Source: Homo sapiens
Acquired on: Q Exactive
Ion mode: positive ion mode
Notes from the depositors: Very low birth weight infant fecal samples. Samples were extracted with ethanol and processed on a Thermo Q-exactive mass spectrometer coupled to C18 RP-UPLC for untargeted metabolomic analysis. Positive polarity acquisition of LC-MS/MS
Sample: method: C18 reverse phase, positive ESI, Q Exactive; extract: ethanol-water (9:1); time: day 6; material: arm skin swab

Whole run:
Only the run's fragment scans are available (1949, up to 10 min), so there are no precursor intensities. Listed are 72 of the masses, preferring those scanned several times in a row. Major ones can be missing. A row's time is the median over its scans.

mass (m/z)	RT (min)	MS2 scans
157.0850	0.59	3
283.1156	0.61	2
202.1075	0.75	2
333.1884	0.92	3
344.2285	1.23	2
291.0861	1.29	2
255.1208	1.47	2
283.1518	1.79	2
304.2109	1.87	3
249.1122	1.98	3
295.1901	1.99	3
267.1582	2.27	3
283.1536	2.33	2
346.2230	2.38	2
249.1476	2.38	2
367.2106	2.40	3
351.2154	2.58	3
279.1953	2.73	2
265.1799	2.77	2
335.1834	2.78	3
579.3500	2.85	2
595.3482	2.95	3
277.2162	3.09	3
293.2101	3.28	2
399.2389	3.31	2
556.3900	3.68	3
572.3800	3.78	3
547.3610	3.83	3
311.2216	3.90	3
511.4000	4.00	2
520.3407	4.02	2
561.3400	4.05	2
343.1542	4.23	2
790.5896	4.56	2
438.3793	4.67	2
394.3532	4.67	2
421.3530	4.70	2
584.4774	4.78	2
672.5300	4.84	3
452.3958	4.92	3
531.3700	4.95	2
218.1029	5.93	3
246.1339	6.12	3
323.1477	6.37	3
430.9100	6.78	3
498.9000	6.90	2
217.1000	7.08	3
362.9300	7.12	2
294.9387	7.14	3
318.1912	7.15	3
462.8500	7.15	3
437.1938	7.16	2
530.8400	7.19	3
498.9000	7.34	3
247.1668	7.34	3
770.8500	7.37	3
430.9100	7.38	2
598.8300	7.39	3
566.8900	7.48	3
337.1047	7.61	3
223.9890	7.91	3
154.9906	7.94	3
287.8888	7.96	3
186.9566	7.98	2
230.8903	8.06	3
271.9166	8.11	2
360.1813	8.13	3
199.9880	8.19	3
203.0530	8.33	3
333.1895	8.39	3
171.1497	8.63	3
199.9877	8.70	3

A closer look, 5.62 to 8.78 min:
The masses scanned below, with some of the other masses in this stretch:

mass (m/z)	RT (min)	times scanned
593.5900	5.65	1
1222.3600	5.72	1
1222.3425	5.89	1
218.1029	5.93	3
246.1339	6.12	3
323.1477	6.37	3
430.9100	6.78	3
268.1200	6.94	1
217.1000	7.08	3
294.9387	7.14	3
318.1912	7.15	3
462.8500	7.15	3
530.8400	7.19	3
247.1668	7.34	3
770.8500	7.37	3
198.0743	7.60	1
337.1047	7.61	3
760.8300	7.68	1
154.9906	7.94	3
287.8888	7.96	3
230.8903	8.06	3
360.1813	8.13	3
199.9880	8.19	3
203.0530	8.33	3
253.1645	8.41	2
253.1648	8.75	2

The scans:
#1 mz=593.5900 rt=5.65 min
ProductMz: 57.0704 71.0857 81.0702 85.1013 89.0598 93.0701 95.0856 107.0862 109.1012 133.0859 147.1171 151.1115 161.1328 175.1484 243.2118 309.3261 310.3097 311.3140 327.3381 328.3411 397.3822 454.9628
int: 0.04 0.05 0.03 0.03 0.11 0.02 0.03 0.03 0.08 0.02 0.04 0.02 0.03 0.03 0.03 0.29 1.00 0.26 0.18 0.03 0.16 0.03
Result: Fragments with one fitting formula: 109.1012 C8H13+, 89.0598 C4H9O2+.

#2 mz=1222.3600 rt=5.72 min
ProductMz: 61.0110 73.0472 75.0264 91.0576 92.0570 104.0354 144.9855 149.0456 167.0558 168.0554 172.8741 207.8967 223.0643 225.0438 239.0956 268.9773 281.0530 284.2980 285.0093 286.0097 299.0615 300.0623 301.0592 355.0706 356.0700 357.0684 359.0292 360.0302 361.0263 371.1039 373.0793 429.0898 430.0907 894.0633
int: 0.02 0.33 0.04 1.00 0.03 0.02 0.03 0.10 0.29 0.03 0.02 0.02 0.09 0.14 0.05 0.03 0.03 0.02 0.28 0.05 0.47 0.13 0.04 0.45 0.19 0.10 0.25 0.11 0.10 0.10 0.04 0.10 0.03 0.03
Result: Likely siloxane background ion.

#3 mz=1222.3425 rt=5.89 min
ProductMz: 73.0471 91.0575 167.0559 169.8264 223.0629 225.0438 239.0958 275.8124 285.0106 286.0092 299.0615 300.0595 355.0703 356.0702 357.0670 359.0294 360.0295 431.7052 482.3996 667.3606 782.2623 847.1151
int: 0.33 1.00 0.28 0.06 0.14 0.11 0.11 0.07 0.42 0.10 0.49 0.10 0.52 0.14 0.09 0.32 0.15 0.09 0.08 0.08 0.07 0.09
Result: Likely siloxane background ion.

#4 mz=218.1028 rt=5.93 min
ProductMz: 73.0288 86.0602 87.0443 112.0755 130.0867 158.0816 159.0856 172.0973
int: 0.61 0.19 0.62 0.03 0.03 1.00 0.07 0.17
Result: Likely formula C9H15NO5 ([M+H]+, ion C9H16NO5+).
Structure candidates for C9H15NO5 [M+H]+, most likely first: 2-[2-acetyloxyethyl(formyl)amino]ethyl acetate, CC(=O)OCCN(C=O)CCOC(C)=O: 0.11; none of these: 0.89
Assigned peaks: m/z 172.0973 C8H14NO3+ loss of CH2O2; m/z 158.0816 C7H12NO3+ loss of C2H4O2; m/z 87.0443 C4H7O2+; m/z 86.0602 C4H8NO+; m/z 73.0288 C3H5O2+

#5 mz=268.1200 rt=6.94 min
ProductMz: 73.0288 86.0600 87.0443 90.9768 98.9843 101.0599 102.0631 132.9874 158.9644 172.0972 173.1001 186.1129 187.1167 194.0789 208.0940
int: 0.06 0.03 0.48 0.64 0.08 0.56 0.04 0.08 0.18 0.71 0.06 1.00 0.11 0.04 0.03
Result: Fragments with one fitting formula: 87.0443 C4H7O2+, 73.0288 C3H5O2+.

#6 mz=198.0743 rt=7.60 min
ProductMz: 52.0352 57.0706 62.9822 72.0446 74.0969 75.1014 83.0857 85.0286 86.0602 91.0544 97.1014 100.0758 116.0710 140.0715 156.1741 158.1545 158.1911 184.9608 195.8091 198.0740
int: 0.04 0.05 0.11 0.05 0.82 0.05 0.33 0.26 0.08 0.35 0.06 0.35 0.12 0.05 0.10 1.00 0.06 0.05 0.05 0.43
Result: Tentative composition C7H13NNaO4+.
Assigned peaks: m/z 198.0740 C7H13NNaO4+ (precursor); m/z 140.0715 C7H10NO2+; m/z 116.0710 C5H10NO2+ loss of C2H3NaO2; m/z 100.0758 C5H10NO+ loss of C2H3NaO3; m/z 91.0544 C7H7+; m/z 86.0602 C4H8NO+; m/z 85.0286 C4H5O2+; m/z 83.0857 C6H11+; m/z 74.0969 C4H12N+; m/z 72.0446 C3H6NO+; m/z 57.0706 C4H9+

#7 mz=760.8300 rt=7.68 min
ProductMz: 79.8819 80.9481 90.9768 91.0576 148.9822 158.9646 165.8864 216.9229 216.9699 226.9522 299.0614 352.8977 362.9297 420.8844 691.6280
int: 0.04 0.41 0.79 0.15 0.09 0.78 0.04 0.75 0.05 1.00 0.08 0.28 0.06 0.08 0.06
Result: Probably not a sample metabolite as such: salt cluster ion, C10H10O20ClNa12+.

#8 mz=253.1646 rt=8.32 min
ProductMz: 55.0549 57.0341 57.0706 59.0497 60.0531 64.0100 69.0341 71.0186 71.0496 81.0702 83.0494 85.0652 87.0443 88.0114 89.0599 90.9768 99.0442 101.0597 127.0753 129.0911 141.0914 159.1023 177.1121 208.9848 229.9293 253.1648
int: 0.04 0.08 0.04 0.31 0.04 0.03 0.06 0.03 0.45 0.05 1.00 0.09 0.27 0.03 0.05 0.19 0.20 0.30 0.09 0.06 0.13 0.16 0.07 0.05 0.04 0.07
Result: Likely formula C11H24O6 ([M+H]+, ion C11H25O6+).
Structure candidates for C11H24O6 [M+H]+, most likely first: CC(O)COCC(CO)(CO)COCC(C)O (in silico): 0.15; none of these: 0.85
Assigned peaks: m/z 253.1648 C11H25O6+ (precursor); m/z 177.1121 C8H17O4+ loss of C3H8O2; m/z 159.1023 C8H15O3+; m/z 141.0914 C8H13O2+; m/z 129.0911 C7H13O2+; m/z 127.0753 C7H11O2+; m/z 101.0597 C5H9O2+; m/z 99.0442 C5H7O2+; m/z 89.0599 C4H9O2+; m/z 87.0443 C4H7O2+; m/z 85.0652 C5H9O+; m/z 83.0494 C5H7O+; m/z 81.0702 C6H9+; m/z 71.0496 C4H7O+; m/z 69.0341 C4H5O+; m/z 59.0497 C3H7O+; m/z 57.0341 C3H5O+; m/z 55.0549 C4H7+

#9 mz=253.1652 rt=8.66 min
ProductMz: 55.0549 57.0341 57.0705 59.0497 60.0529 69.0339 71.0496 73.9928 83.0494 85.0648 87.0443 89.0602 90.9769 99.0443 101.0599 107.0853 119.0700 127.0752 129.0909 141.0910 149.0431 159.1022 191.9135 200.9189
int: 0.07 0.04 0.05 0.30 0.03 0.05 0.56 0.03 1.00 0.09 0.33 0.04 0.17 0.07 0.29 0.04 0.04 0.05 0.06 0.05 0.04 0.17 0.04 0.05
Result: Likely formula C11H24O6 ([M+H]+, ion C11H25O6+).
Structure candidates for C11H24O6 [M+H]+, most likely first: CC(O)COCC(CO)(CO)COCC(C)O (in silico): 0.15; none of these: 0.85
Assigned peaks: m/z 159.1022 C8H15O3+; m/z 141.0910 C8H13O2+; m/z 129.0909 C7H13O2+; m/z 127.0752 C7H11O2+; m/z 107.0853 C8H11+; m/z 101.0599 C5H9O2+; m/z 99.0443 C5H7O2+; m/z 89.0602 C4H9O2+; m/z 87.0443 C4H7O2+; m/z 85.0648 C5H9O+; m/z 83.0494 C5H7O+; m/z 71.0496 C4H7O+; m/z 69.0339 C4H5O+; m/z 59.0497 C3H7O+; m/z 57.0705 C4H9+; m/z 57.0341 C3H5O+; m/z 55.0549 C4H7+

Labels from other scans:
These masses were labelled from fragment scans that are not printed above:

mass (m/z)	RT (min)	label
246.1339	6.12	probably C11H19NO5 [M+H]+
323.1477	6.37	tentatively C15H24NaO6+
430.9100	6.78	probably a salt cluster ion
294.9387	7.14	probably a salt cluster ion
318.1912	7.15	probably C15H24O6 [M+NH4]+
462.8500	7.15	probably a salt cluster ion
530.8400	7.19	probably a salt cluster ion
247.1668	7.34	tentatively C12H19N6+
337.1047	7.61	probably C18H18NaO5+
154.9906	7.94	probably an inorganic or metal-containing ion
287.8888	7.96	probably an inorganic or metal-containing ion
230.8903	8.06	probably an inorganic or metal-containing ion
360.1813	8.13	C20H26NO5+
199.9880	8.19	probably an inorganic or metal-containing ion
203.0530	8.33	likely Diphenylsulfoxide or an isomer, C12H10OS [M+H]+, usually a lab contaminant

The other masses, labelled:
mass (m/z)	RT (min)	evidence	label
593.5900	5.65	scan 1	unknown
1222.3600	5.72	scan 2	probably a siloxane background ion
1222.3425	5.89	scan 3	probably a siloxane background ion
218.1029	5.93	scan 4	probably C9H15NO5 [M+H]+
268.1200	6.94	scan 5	unknown
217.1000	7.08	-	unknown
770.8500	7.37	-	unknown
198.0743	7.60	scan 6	tentatively C7H13NNaO4+
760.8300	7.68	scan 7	probably a salt cluster ion
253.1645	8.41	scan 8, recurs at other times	probably C11H24O6 [M+H]+ (perhaps background, or a peak's tail)
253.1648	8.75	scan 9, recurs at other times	probably C11H24O6 [M+H]+ (perhaps background, or a peak's tail)